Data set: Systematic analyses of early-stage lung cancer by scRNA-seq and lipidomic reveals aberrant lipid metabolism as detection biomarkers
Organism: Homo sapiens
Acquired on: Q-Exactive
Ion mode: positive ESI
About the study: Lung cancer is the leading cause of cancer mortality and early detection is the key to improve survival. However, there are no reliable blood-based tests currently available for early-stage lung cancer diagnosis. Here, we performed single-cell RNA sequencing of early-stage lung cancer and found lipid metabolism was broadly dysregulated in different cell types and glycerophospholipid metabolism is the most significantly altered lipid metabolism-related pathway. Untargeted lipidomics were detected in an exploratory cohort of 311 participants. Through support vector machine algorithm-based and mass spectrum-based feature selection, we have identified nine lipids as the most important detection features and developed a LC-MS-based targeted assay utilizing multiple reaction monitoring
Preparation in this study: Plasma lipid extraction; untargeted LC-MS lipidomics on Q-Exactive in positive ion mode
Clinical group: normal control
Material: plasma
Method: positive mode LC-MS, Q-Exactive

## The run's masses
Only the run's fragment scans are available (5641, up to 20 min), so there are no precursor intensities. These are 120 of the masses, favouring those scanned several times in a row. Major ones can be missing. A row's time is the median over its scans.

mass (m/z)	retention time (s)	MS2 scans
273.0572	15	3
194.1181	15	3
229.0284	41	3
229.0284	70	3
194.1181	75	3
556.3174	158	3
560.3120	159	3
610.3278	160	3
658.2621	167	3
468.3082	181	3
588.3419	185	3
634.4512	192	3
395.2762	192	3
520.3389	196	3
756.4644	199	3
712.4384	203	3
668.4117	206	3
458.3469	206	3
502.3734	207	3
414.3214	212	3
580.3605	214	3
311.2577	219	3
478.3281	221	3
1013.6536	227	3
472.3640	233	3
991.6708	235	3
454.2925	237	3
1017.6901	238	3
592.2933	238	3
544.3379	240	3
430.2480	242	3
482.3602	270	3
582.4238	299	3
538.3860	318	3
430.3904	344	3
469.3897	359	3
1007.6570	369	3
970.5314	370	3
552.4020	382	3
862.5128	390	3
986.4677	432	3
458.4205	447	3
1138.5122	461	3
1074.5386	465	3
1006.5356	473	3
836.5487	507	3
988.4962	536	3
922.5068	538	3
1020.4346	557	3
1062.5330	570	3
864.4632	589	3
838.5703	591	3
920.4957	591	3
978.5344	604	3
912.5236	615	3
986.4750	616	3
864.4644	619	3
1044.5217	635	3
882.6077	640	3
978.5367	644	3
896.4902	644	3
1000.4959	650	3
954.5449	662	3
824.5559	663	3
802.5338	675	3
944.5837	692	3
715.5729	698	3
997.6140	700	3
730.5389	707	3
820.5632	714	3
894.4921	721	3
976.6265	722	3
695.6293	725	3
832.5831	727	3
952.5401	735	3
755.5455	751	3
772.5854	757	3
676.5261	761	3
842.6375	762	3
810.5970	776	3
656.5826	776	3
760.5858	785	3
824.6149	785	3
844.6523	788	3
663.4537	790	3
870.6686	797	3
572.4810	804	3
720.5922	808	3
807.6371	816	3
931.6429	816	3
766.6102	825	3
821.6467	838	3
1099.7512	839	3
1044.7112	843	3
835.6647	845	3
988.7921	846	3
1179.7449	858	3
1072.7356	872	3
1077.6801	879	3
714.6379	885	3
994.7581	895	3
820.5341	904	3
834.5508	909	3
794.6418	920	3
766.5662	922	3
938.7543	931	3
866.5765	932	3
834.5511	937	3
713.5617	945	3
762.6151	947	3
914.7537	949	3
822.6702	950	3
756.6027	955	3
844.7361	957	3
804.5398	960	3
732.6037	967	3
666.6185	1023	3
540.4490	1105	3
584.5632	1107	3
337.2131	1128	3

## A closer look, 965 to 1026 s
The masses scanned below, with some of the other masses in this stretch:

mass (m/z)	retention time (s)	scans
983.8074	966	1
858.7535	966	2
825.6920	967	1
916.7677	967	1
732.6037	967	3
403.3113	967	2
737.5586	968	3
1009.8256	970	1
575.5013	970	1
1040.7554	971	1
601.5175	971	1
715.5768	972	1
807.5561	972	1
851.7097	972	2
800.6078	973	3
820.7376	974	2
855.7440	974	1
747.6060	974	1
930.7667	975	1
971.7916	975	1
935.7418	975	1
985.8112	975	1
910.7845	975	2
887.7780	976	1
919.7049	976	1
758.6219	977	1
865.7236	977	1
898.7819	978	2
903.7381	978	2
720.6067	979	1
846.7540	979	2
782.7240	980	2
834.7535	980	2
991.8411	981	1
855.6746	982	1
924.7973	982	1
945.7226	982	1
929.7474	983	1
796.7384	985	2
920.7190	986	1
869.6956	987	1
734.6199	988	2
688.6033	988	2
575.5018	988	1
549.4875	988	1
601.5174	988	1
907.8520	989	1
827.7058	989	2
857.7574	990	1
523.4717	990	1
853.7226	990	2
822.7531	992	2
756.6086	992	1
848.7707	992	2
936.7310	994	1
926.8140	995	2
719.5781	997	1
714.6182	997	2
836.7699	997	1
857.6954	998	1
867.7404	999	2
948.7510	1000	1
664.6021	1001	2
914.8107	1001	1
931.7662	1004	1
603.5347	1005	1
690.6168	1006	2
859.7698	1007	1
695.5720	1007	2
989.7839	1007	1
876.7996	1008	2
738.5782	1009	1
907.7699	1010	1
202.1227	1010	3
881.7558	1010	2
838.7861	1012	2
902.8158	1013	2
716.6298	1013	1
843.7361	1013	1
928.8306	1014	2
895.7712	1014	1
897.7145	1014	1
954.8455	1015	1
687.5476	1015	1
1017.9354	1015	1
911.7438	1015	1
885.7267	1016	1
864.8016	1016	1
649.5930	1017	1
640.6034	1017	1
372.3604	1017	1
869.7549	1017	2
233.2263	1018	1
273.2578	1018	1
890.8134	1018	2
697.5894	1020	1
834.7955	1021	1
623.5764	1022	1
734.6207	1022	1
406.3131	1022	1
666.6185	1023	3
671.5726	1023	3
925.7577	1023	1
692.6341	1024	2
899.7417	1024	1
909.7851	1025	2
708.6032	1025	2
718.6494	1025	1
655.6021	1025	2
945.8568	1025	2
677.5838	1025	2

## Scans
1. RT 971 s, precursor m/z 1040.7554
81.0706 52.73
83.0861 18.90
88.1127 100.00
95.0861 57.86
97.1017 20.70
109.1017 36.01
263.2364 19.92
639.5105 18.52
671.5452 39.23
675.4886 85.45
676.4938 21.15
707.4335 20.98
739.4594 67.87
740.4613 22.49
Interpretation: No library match. No confident formula. Fragments with one fitting formula: 109.1017 C8H13+, 97.1017 C7H13+, 95.0861 C7H11+, 88.1127 C5H14N+, 83.0861 C6H11+, 81.0706 C6H9+.

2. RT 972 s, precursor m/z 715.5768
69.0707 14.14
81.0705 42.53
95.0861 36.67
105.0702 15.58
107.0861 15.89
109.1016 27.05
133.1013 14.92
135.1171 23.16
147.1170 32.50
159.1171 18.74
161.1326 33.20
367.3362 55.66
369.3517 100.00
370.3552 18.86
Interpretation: Best ion formula, uncertain: C47H80KO2+. (p = 0.52).
Peak assignments:
69.0707 = C5H9+
81.0705 = C6H9+
95.0861 = C7H11+
105.0702 = C8H9+
107.0861 = C8H11+
109.1016 = C8H13+
133.1013 = C10H13+
135.1171 = C10H15+
147.1170 = C11H15+
159.1171 = C12H15+
161.1326 = C12H17+
367.3362 = C27H43+
369.3517 = C27H45+

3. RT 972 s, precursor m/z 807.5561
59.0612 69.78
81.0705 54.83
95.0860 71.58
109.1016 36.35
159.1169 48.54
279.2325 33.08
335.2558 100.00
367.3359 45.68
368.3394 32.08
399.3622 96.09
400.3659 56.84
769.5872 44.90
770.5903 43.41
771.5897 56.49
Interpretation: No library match. No confident formula. Fragments with one fitting formula: 109.1016 C8H13+, 95.0860 C7H11+, 81.0705 C6H9+, 59.0612 C2H7N2+.

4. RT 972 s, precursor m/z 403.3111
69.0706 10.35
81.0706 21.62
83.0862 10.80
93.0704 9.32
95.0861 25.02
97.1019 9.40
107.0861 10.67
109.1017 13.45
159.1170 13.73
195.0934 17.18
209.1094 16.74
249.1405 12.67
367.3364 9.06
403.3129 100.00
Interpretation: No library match. Candidate ion formulas, none certain: C28H39N2+ 0.38. Neutral losses: HCl to 367.3364. Fragments with one fitting formula: 159.1170 C12H15+, 109.1017 C8H13+, 107.0861 C8H11+, 97.1019 C7H13+, 95.0861 C7H11+, 93.0704 C7H9+, 83.0862 C6H11+, 81.0706 C6H9+, 69.0706 C5H9+.

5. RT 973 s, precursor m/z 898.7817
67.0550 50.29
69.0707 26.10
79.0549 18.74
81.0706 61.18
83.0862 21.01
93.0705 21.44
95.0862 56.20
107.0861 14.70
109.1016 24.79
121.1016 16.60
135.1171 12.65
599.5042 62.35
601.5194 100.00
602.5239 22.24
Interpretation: [M+NH4]+ of TG 54:5, C57H100O6 (rule-based lipid annotation).
Peak assignments:
67.0550 = C5H7+
69.0707 = C5H9+
79.0549 = C6H7+
81.0706 = C6H9+
83.0862 = C6H11+
93.0705 = C7H9+
95.0862 = C7H11+
107.0861 = C8H11+
109.1016 = C8H13+
121.1016 = C9H13+
135.1171 = C10H15+
599.5042 = C39H67O4+
601.5194 = C39H69O4+

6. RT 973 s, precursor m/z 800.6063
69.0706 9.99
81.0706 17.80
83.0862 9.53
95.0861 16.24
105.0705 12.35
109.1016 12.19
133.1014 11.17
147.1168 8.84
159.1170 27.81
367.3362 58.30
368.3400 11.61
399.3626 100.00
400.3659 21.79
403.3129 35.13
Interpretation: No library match. No confident formula. Fragments with one fitting formula: 159.1170 C12H15+, 133.1014 C10H13+, 109.1016 C8H13+, 105.0705 C8H9+, 95.0861 C7H11+, 83.0862 C6H11+, 81.0706 C6H9+, 69.0706 C5H9+.

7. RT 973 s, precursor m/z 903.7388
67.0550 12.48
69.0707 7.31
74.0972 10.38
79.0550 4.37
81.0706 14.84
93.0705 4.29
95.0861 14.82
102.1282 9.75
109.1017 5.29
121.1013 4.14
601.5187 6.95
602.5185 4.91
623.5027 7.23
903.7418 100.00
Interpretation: Comes out with scan 5, and the two masses fit one molecule, C57H100O6, as [M+NH4]+ there and [M+Na]+ here. The ion is then C57H100NaO6+.
Peak assignments:
67.0550 = C5H7+
69.0707 = C5H9+
79.0550 = C6H7+
81.0706 = C6H9+
93.0705 = C7H9+
95.0861 = C7H11+
109.1017 = C8H13+
121.1013 = C9H13+
903.7418 = C57H100NaO6+ precursor

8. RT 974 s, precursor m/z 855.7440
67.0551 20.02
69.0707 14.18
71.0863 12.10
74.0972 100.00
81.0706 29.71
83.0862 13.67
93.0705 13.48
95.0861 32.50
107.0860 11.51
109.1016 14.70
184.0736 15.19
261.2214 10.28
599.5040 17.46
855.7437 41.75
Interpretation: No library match. No confident formula. Fragments with one fitting formula: 109.1016 C8H13+, 107.0860 C8H11+, 95.0861 C7H11+, 93.0705 C7H9+, 83.0862 C6H11+, 81.0706 C6H9+, 74.0972 C4H12N+, 71.0863 C5H11+, 69.0707 C5H9+, 67.0551 C5H7+.

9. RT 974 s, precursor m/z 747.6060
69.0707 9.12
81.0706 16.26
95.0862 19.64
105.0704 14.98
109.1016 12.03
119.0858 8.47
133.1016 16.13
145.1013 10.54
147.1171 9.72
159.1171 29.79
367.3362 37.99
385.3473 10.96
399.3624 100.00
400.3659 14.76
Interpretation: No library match. Candidate ion formulas, none certain: C53H79O2+ 0.21; C41H83N2O9+ 0.12. Fragments with one fitting formula: 159.1171 C12H15+, 147.1171 C11H15+, 145.1013 C11H13+, 133.1016 C10H13+, 119.0858 C9H11+, 109.1016 C8H13+, 105.0704 C8H9+, 95.0862 C7H11+, 81.0706 C6H9+, 69.0707 C5H9+.

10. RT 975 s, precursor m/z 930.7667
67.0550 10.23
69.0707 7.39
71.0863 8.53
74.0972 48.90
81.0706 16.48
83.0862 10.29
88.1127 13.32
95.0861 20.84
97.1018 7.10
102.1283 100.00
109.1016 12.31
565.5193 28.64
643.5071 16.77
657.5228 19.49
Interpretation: Best ion formula, uncertain: C59H102NaO6+. The selected precursor is its M+1 isotope peak.

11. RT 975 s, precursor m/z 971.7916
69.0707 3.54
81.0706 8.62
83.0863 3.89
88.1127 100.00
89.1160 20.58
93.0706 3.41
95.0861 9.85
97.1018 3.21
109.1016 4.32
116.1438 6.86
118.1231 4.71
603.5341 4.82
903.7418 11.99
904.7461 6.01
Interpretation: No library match. No confident formula. Fragments with one fitting formula: 116.1438 C7H18N+, 95.0861 C7H11+, 88.1127 C5H14N+, 81.0706 C6H9+.

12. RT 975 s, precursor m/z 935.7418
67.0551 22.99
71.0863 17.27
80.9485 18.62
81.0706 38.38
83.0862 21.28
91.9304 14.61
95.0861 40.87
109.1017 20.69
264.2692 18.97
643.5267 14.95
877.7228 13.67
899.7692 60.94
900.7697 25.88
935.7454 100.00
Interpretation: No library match. No confident formula. Neutral losses: HCl to 899.7692. Fragments with one fitting formula: 109.1017 C8H13+, 95.0861 C7H11+, 83.0862 C6H11+, 81.0706 C6H9+, 71.0863 C5H11+, 67.0551 C5H7+.

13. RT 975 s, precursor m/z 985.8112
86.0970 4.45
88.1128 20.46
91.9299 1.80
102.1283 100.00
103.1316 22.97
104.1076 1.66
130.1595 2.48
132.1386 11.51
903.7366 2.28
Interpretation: Best ion formula, uncertain: C63H110NaO6+. Another ion of the same compound would help confirm this. Much of the strong signal is not assigned to this ion.

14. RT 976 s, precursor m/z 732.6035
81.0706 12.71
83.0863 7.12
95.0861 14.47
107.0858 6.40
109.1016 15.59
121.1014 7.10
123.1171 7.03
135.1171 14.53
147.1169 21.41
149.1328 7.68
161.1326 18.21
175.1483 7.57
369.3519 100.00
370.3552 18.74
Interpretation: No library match. No confident formula. Fragments with one fitting formula: 149.1328 C11H17+, 147.1169 C11H15+, 135.1171 C10H15+, 123.1171 C9H15+, 121.1014 C9H13+, 109.1016 C8H13+, 107.0858 C8H11+, 95.0861 C7H11+, 83.0863 C6H11+, 81.0706 C6H9+.

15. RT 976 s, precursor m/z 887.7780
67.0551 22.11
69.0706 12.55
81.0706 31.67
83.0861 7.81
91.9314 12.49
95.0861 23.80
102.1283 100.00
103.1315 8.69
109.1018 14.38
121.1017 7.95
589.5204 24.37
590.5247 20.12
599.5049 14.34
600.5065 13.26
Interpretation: Best ion formula, uncertain: C55H103N2O6+. Another ion of the same compound would help confirm this. (p = 0.69).
Peak assignments:
67.0551 = C5H7+
69.0706 = C5H9+
81.0706 = C6H9+
83.0861 = C6H11+
95.0861 = C7H11+
102.1283 = C6H16N+
109.1018 = C8H13+
121.1017 = C9H13+

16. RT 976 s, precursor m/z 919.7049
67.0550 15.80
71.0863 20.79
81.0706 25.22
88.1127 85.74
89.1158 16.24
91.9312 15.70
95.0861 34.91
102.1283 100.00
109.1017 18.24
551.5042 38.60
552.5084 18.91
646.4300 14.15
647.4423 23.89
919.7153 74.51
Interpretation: Elutes with scan 5, and together they fit one molecule, C57H100O6, as [M+NH4]+ there and [M+K]+ here. From this scan alone: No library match. No confident formula. Fragments with one fitting formula: 109.1017 C8H13+, 102.1283 C6H16N+, 95.0861 C7H11+, 88.1127 C5H14N+, 81.0706 C6H9+, 71.0863 C5H11+, 67.0550 C5H7+.

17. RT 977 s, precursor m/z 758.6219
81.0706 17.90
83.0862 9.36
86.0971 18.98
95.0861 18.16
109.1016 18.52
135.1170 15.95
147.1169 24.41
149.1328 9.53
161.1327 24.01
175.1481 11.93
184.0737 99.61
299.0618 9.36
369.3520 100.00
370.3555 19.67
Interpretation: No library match. No confident formula. Fragments with one fitting formula: 161.1327 C12H17+, 149.1328 C11H17+, 135.1170 C10H15+, 109.1016 C8H13+, 95.0861 C7H11+, 86.0971 C5H12N+, 83.0862 C6H11+, 81.0706 C6H9+.

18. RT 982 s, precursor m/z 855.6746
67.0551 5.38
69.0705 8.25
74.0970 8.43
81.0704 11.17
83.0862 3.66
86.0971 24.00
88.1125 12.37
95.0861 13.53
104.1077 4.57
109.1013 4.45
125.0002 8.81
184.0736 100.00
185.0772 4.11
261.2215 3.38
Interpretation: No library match. No confident formula. Fragments with one fitting formula: 95.0861 C7H11+, 88.1125 C5H14N+, 86.0971 C5H12N+, 81.0704 C6H9+, 74.0970 C4H12N+, 69.0705 C5H9+, 67.0551 C5H7+.

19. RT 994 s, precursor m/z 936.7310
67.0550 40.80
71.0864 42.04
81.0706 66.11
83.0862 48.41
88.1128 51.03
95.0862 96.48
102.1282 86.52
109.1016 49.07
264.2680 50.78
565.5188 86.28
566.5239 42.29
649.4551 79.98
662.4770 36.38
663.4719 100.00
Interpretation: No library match. No confident formula. Fragments with one fitting formula: 109.1016 C8H13+, 102.1282 C6H16N+, 95.0862 C7H11+, 88.1128 C5H14N+, 83.0862 C6H11+, 81.0706 C6H9+, 71.0864 C5H11+, 67.0550 C5H7+.

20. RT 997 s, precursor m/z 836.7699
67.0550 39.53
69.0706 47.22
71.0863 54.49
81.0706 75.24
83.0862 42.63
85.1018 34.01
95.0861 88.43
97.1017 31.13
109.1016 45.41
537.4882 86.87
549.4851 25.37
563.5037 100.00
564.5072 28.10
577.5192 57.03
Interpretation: Level 3: TG 49:1 | C52H98O6 | [M+NH4]+.
Peak assignments:
67.0550 = C5H7+
69.0706 = C5H9+
71.0863 = C5H11+
81.0706 = C6H9+
83.0862 = C6H11+
85.1018 = C6H13+
95.0861 = C7H11+
97.1017 = C7H13+
109.1016 = C8H13+
537.4882 = C34H65O4+
563.5037 = C36H67O4+
577.5192 = C37H69O4+

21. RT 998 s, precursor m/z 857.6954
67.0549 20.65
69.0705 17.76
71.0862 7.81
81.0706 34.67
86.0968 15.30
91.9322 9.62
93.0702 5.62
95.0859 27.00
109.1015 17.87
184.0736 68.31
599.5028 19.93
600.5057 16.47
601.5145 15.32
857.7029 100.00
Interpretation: Appears at about the same time as scan 20, and the two masses fit one molecule, C52H98O6, as [M+NH4]+ there and [M+K]+ here. From this scan alone: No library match. No confident formula. Fragments with one fitting formula: 109.1015 C8H13+, 95.0859 C7H11+, 93.0702 C7H9+, 86.0968 C5H12N+, 81.0706 C6H9+, 71.0862 C5H11+, 69.0705 C5H9+, 67.0549 C5H7+.

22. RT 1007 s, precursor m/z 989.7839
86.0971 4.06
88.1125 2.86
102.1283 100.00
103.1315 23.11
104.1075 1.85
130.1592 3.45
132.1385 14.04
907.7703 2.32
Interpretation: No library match. No confident formula. Fragments with one fitting formula: 132.1385 C7H18NO+, 102.1283 C6H16N+.

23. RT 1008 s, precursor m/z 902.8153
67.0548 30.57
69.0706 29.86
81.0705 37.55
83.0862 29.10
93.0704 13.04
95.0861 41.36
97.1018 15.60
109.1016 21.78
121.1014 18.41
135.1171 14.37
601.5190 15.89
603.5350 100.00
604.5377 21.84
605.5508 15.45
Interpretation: triacylglycerol; TG 54:3; C57H104O6; [M+NH4]+. Sum composition; the individual chains are not resolved.
Peak assignments:
67.0548 = C5H7+
69.0706 = C5H9+
81.0705 = C6H9+
83.0862 = C6H11+
93.0704 = C7H9+
95.0861 = C7H11+
97.1018 = C7H13+
109.1016 = C8H13+
121.1014 = C9H13+
135.1171 = C10H15+
601.5190 = C39H69O4+
603.5350 = C39H71O4+
605.5508 = C39H73O4+

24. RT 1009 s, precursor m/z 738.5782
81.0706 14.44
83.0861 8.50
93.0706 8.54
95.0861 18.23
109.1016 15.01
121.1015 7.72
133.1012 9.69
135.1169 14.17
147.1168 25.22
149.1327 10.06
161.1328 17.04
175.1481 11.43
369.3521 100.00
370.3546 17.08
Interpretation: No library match. No confident formula. Fragments with one fitting formula: 161.1328 C12H17+, 149.1327 C11H17+, 135.1169 C10H15+, 133.1012 C10H13+, 121.1015 C9H13+, 109.1016 C8H13+, 95.0861 C7H11+, 93.0706 C7H9+, 83.0861 C6H11+, 81.0706 C6H9+.

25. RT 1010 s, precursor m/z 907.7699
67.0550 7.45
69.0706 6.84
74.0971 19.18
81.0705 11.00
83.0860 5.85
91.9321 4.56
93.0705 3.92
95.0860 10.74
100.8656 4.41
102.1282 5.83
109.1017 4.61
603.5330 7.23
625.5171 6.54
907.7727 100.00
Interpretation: Appears at about the same time as scan 23, and together they fit one molecule, C57H104O6, as [M+NH4]+ there and [M+Na]+ here. The ion is then C57H104NaO6+.
Peak assignments:
67.0550 = C5H7+
69.0706 = C5H9+
81.0705 = C6H9+
83.0860 = C6H11+
93.0705 = C7H9+
95.0860 = C7H11+
109.1017 = C8H13+
907.7727 = C57H104NaO6+ precursor

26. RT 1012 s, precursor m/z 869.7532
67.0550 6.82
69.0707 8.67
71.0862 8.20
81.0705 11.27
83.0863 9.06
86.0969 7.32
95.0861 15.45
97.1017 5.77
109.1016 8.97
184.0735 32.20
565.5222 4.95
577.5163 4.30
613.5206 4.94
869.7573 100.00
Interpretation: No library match. No confident formula. Fragments with one fitting formula: 109.1016 C8H13+, 97.1017 C7H13+, 95.0861 C7H11+, 86.0969 C5H12N+, 83.0863 C6H11+, 81.0705 C6H9+, 71.0862 C5H11+, 69.0707 C5H9+, 67.0550 C5H7+.

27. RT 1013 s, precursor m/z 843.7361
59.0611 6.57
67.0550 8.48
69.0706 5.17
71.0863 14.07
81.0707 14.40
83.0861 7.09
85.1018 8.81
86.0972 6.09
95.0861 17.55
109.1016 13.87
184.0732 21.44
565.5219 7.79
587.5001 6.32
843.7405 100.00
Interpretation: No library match. No confident formula. Fragments with one fitting formula: 109.1016 C8H13+, 95.0861 C7H11+, 86.0972 C5H12N+, 85.1018 C6H13+, 83.0861 C6H11+, 81.0707 C6H9+, 71.0863 C5H11+, 69.0706 C5H9+, 67.0550 C5H7+, 59.0611 C2H7N2+.

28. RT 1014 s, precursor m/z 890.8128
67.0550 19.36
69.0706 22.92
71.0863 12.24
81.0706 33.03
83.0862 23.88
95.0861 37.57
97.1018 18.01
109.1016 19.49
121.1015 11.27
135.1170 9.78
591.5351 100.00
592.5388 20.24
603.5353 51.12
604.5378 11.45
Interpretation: [M+NH4]+ of TG 53:2, C56H104O6 (rule-based lipid annotation).
Peak assignments:
67.0550 = C5H7+
69.0706 = C5H9+
71.0863 = C5H11+
81.0706 = C6H9+
83.0862 = C6H11+
95.0861 = C7H11+
97.1018 = C7H13+
109.1016 = C8H13+
121.1015 = C9H13+
135.1170 = C10H15+
591.5351 = C38H71O4+
603.5353 = C39H71O4+

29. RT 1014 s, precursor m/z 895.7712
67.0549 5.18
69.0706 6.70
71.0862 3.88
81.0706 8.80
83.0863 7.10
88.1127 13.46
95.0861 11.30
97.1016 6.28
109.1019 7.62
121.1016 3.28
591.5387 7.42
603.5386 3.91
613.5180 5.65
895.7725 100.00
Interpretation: Elutes with scan 28, and the two masses fit one molecule, C56H104O6, as [M+NH4]+ there and [M+Na]+ here. So this ion is probably C56H104NaO6+.
Peak assignments:
67.0549 = C5H7+
69.0706 = C5H9+
71.0862 = C5H11+
81.0706 = C6H9+
83.0863 = C6H11+
95.0861 = C7H11+
97.1016 = C7H13+
109.1019 = C8H13+
121.1016 = C9H13+
895.7725 = C56H104NaO6+ precursor

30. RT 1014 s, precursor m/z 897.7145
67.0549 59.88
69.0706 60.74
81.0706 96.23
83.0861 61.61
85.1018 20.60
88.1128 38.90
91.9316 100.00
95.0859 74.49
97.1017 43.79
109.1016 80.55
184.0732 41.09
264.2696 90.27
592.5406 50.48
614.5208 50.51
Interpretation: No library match. No confident formula. Fragments with one fitting formula: 109.1016 C8H13+, 97.1017 C7H13+, 95.0859 C7H11+, 88.1128 C5H14N+, 85.1018 C6H13+, 83.0861 C6H11+, 81.0706 C6H9+, 69.0706 C5H9+, 67.0549 C5H7+.

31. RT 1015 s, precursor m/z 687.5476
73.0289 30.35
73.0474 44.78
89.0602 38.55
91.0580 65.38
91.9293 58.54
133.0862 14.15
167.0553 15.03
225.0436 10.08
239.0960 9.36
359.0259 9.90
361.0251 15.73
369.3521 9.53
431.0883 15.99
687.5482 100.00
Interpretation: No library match. No confident formula. Fragments with one fitting formula: 89.0602 C4H9O2+, 73.0289 C3H5O2+.

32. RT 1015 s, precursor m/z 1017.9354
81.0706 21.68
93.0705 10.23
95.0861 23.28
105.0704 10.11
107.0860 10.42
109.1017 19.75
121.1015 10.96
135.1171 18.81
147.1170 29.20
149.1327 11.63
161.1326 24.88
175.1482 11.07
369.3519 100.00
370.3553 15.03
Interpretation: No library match. No confident formula. Fragments with one fitting formula: 149.1327 C11H17+, 147.1170 C11H15+, 135.1171 C10H15+, 121.1015 C9H13+, 109.1017 C8H13+, 107.0860 C8H11+, 105.0704 C8H9+, 95.0861 C7H11+, 93.0705 C7H9+, 81.0706 C6H9+.

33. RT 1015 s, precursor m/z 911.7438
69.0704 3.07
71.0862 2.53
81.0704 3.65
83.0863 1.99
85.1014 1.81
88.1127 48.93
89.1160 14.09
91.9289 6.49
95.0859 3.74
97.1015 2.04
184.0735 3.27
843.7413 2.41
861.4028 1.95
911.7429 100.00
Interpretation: Comes out with scan 28, and the two masses fit one molecule, C56H104O6, as [M+NH4]+ there and [M+K]+ here. So this ion is probably C56H104KO6+.

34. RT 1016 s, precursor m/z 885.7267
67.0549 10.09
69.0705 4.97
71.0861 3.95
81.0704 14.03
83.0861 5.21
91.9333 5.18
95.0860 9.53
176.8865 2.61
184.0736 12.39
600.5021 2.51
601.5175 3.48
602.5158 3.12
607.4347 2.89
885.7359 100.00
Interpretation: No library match. No confident formula. Fragments with one fitting formula: 95.0860 C7H11+, 83.0861 C6H11+, 81.0704 C6H9+, 71.0861 C5H11+, 69.0705 C5H9+, 67.0549 C5H7+.

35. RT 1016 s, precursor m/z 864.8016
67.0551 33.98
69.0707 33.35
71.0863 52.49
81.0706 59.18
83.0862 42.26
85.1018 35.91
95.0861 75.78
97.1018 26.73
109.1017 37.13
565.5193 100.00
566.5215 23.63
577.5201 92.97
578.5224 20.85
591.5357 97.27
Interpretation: Level 3: TG 51:1 | C54H102O6 | [M+NH4]+.
Peak assignments:
67.0551 = C5H7+
69.0707 = C5H9+
71.0863 = C5H11+
81.0706 = C6H9+
83.0862 = C6H11+
85.1018 = C6H13+
95.0861 = C7H11+
97.1018 = C7H13+
109.1017 = C8H13+
565.5193 = C36H69O4+
577.5201 = C37H69O4+
591.5357 = C38H71O4+

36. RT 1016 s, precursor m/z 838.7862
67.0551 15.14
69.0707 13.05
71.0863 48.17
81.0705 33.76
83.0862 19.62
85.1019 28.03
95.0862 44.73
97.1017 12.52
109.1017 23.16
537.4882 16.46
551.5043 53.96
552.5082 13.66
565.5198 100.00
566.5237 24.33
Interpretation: Level 3: TG 49:0 | C52H100O6 | [M+NH4]+.
Peak assignments:
67.0551 = C5H7+
69.0707 = C5H9+
71.0863 = C5H11+
81.0705 = C6H9+
83.0862 = C6H11+
85.1019 = C6H13+
95.0862 = C7H11+
97.1017 = C7H13+
109.1017 = C8H13+
537.4882 = C34H65O4+
551.5043 = C35H67O4+
565.5198 = C36H69O4+

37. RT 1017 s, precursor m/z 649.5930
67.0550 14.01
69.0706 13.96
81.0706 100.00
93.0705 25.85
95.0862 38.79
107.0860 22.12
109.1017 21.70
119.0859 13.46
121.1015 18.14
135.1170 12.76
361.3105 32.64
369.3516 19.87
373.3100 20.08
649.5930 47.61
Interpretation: Tentatively the lipid CE 18:2 (C45H76O2, [M+H]+). (p = 0.54).
Peak assignments:
67.0550 = C5H7+
69.0706 = C5H9+
81.0706 = C6H9+
93.0705 = C7H9+
95.0862 = C7H11+
107.0860 = C8H11+
109.1017 = C8H13+
119.0859 = C9H11+
121.1015 = C9H13+
135.1170 = C10H15+
361.3105 = C24H41O2+
369.3516 = C27H45+
373.3100 = C25H41O2+
649.5930 = C45H77O2+ precursor

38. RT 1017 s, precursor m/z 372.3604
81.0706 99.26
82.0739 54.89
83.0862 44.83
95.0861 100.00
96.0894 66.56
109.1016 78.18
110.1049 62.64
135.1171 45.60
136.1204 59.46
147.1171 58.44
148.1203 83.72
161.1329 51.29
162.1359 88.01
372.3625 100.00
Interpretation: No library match. No confident formula. Fragments with one fitting formula: 161.1329 C12H17+, 147.1171 C11H15+, 135.1171 C10H15+, 109.1016 C8H13+, 95.0861 C7H11+, 83.0862 C6H11+, 81.0706 C6H9+.

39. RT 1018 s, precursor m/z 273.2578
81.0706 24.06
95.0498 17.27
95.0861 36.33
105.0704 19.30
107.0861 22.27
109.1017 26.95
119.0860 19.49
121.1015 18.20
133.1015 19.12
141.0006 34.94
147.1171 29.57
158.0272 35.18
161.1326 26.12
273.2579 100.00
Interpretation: Best ion formula, uncertain: C20H33+. (p = 0.74).
Peak assignments:
81.0706 = C6H9+
95.0861 = C7H11+
105.0704 = C8H9+
107.0861 = C8H11+
109.1017 = C8H13+
119.0860 = C9H11+
121.1015 = C9H13+
133.1015 = C10H13+
147.1171 = C11H15+
161.1326 = C12H17+
273.2579 = C20H33+ precursor

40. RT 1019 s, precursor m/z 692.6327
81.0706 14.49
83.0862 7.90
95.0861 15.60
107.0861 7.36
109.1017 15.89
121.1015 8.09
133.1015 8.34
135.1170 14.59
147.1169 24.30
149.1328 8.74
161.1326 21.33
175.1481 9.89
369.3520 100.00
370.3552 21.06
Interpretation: Lipid: CE 20:3 (C47H78O2, [M+NH4]+).
Peak assignments:
81.0706 = C6H9+
83.0862 = C6H11+
95.0861 = C7H11+
107.0861 = C8H11+
109.1017 = C8H13+
121.1015 = C9H13+
133.1015 = C10H13+
135.1170 = C10H15+
147.1169 = C11H15+
149.1328 = C11H17+
161.1326 = C12H17+
175.1481 = C13H19+
369.3520 = C27H45+

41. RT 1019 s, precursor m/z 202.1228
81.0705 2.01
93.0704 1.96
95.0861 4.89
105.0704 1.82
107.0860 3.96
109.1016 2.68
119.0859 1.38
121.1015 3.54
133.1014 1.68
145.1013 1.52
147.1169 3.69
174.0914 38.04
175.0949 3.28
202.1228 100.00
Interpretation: Ion C13H16NO+, likely [M+H]+ of C13H15NO; structure open. (p = 0.84). Likely class: Quinolines and derivatives.
Chance of each structure for C13H15NO [M+H]+:
6-ethoxy-2,4-dimethylquinoline, CCOc1ccc2nc(C)cc(C)c2c1: 0.45
other: 0.55
Peak assignments:
81.0705 = C6H9+
93.0704 = C7H9+
95.0861 = C7H11+
105.0704 = C8H9+
107.0860 = C8H11+
109.1016 = C8H13+
121.1015 = C9H13+
133.1014 = C10H13+
147.1169 = C11H15+
174.0914 = C11H12NO+
202.1228 = C13H16NO+ precursor

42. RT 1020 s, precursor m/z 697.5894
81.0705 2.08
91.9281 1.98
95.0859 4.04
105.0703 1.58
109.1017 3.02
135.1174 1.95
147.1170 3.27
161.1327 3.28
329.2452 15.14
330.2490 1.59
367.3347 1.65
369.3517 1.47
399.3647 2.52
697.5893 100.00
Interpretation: Elutes with scan 40, and together they fit one molecule, C47H78O2, as [M+NH4]+ there and [M+Na]+ here. Tentatively the lipid CE 20:3 (C47H78O2, [M+Na]+). (p = 0.54).
Peak assignments:
81.0705 = C6H9+
95.0859 = C7H11+
105.0703 = C8H9+
109.1017 = C8H13+
135.1174 = C10H15+
147.1170 = C11H15+
161.1327 = C12H17+
329.2452 = C20H34NaO2+
399.3647 = C28H47O+
697.5893 = C47H78NaO2+ precursor

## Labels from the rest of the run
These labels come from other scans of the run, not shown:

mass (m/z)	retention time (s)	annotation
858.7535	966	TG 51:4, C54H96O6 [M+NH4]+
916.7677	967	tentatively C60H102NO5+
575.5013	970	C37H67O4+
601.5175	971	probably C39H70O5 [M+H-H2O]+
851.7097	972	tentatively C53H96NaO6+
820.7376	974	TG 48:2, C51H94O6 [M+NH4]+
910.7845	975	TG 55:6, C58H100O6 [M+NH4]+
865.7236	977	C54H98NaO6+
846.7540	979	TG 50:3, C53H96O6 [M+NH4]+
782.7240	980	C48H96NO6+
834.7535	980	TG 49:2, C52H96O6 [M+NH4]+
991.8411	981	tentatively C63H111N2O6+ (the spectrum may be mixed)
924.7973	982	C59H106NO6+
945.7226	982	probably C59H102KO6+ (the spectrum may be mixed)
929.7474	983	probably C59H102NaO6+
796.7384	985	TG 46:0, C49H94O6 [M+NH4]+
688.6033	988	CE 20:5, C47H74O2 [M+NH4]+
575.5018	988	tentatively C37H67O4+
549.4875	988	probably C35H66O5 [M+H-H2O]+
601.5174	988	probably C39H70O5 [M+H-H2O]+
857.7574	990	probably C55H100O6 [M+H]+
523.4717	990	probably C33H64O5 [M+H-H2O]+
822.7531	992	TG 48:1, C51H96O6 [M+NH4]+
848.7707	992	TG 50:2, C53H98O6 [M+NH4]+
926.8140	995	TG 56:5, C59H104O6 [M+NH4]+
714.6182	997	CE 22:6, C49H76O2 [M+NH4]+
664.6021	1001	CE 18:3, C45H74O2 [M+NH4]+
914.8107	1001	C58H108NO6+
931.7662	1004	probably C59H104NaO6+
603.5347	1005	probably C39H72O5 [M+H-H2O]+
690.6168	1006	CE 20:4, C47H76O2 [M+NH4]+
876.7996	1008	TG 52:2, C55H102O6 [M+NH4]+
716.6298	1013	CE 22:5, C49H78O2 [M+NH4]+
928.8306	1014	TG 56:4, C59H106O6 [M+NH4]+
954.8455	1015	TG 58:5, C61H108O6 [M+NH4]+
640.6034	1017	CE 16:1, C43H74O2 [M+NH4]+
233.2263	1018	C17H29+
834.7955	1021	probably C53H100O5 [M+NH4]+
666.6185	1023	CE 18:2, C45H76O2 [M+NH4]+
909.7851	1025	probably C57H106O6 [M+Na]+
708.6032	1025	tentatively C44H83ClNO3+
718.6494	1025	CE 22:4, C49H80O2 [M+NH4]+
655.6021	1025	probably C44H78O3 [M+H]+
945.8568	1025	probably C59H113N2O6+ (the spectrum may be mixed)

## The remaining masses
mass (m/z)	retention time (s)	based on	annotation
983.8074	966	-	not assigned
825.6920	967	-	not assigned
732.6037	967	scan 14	not assigned
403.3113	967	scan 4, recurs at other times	not assigned (perhaps background, or a peak's tail)
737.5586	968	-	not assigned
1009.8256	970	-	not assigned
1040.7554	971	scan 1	not assigned
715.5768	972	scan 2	tentatively C47H80KO2+
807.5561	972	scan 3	not assigned
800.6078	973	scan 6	not assigned
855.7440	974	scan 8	not assigned
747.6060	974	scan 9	not assigned
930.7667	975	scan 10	perhaps an isotope peak of C59H102NaO6+
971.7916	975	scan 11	not assigned
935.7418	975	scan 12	not assigned
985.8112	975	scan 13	tentatively C63H110NaO6+ (the spectrum may be mixed)
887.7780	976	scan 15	tentatively C55H103N2O6+
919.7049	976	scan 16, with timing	probably [M+K]+ of the molecule that gives 898.7819 (TG 54:5)
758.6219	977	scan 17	not assigned
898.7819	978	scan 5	TG 54:5, C57H100O6 [M+NH4]+
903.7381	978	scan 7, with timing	probably [M+Na]+ of the molecule that gives 898.7819 (TG 54:5)
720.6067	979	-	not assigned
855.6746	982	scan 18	not assigned
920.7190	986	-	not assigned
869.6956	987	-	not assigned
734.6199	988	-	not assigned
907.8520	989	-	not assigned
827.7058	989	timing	probably [M+Na]+ of the molecule that gives 822.7531 (TG 48:1)
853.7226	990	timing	probably [M+Na]+ of the molecule that gives 848.7707 (TG 50:2)
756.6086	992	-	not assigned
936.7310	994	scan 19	not assigned
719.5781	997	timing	probably [M+Na]+ of the molecule that gives 714.6182 (CE 22:6)
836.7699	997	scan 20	TG 49:1, C52H98O6 [M+NH4]+
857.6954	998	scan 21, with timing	probably [M+K]+ of the molecule that gives 836.7699 (TG 49:1)
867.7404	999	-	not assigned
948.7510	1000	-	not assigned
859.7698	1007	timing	probably [M+H]+ of the molecule that gives 876.7996 (TG 52:2)
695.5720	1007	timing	probably [M+Na]+ of the molecule that gives 690.6168 (CE 20:4)
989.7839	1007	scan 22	not assigned
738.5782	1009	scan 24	not assigned
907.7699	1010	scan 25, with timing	probably [M+Na]+ of the molecule that gives 902.8158 (TG 54:3)
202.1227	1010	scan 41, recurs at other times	probably C13H15NO [M+H]+ (perhaps background, or a peak's tail)
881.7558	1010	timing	probably [M+Na]+ of the molecule that gives 876.7996 (TG 52:2)
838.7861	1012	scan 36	TG 49:0, C52H100O6 [M+NH4]+
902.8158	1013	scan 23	TG 54:3, C57H104O6 [M+NH4]+
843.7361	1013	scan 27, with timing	probably [M+Na]+ of the molecule that gives 838.7861 (TG 49:0)
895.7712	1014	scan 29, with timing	probably [M+Na]+ of the molecule that gives 890.8134 (TG 53:2)
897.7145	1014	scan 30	not assigned
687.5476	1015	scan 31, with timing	probably [M+K]+ of the molecule that gives 649.5930 (tentatively CE 18:2)
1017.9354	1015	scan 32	not assigned
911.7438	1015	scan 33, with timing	probably [M+K]+ of the molecule that gives 890.8134 (TG 53:2)
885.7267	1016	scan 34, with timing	probably [M+K]+ of the molecule that gives 864.8016 (TG 51:1)
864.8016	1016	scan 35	TG 51:1, C54H102O6 [M+NH4]+
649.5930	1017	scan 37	tentatively CE 18:2, C45H76O2 [M+H]+
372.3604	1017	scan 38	not assigned
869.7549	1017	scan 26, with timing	probably [M+Na]+ of the molecule that gives 864.8016 (TG 51:1)
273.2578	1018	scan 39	tentatively C20H33+
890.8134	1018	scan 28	TG 53:2, C56H104O6 [M+NH4]+
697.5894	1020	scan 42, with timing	probably [M+Na]+ of the molecule that gives 692.6341 (CE 20:3)
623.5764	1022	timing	probably [M+H]+ of the molecule that gives 640.6034 (CE 16:1)
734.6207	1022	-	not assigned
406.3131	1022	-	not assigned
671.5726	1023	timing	probably [M+Na]+ of the molecule that gives 666.6185 (CE 18:2)
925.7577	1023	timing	probably [M+K]+ of the molecule that gives 909.7851 (C57H106O6)
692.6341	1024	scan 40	CE 20:3, C47H78O2 [M+NH4]+
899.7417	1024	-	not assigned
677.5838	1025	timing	probably [M+Na]+ of the molecule that gives 655.6021 (C44H78O3)

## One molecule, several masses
- At 978 s, 3 masses probably come from one molecule, TG 54:5 (C57H100O6): 898.7819 [M+NH4]+, 903.7381 [M+Na]+ and 919.7049 [M+K]+.
- At 992 s, 2 masses probably come from one molecule, TG 48:1 (C51H96O6): 822.7531 [M+NH4]+ and 827.7058 [M+Na]+.
- At 992 s, 2 masses probably come from one molecule, TG 50:2 (C53H98O6): 848.7707 [M+NH4]+ and 853.7226 [M+Na]+.
- At 997 s, 2 masses probably come from one molecule, CE 22:6 (C49H76O2): 714.6182 [M+NH4]+ and 719.5781 [M+Na]+.
- At 997 s, 2 masses probably come from one molecule, TG 49:1 (C52H98O6): 836.7699 [M+NH4]+ and 857.6954 [M+K]+.
- At 1006 s, 2 masses probably come from one molecule, CE 20:4 (C47H76O2): 690.6168 [M+NH4]+ and 695.5720 [M+Na]+.
- At 1008 s, 3 masses probably come from one molecule, TG 52:2 (C55H102O6): 876.7996 [M+NH4]+, 859.7698 [M+H]+ and 881.7558 [M+Na]+.
- At 1012 s, 2 masses probably come from one molecule, TG 49:0 (C52H100O6): 838.7861 [M+NH4]+ and 843.7361 [M+Na]+.
- At 1013 s, 2 masses probably come from one molecule, TG 54:3 (C57H104O6): 902.8158 [M+NH4]+ and 907.7699 [M+Na]+.
- At 1016 s, 3 masses probably come from one molecule, TG 51:1 (C54H102O6): 864.8016 [M+NH4]+, 869.7549 [M+Na]+ and 885.7267 [M+K]+.
- At 1017 s, 2 masses probably come from one molecule, tentatively CE 18:2 (C45H76O2): 649.5930 [M+H]+ and 687.5476 [M+K]+.
- At 1017 s, 2 masses probably come from one molecule, CE 16:1 (C43H74O2): 640.6034 [M+NH4]+ and 623.5764 [M+H]+.
- At 1018 s, 3 masses probably come from one molecule, TG 53:2 (C56H104O6): 890.8134 [M+NH4]+, 895.7712 [M+Na]+ and 911.7438 [M+K]+.
- At 1023 s, 2 masses probably come from one molecule, CE 18:2 (C45H76O2): 666.6185 [M+NH4]+ and 671.5726 [M+Na]+.
- At 1024 s, 2 masses probably come from one molecule, CE 20:3 (C47H78O2): 692.6341 [M+NH4]+ and 697.5894 [M+Na]+.
- At 1025 s, 2 masses probably come from one molecule, C57H106O6: 909.7851 [M+Na]+ and 925.7577 [M+K]+.
- At 1025 s, 2 masses probably come from one molecule, C44H78O3: 655.6021 [M+H]+ and 677.5838 [M+Na]+.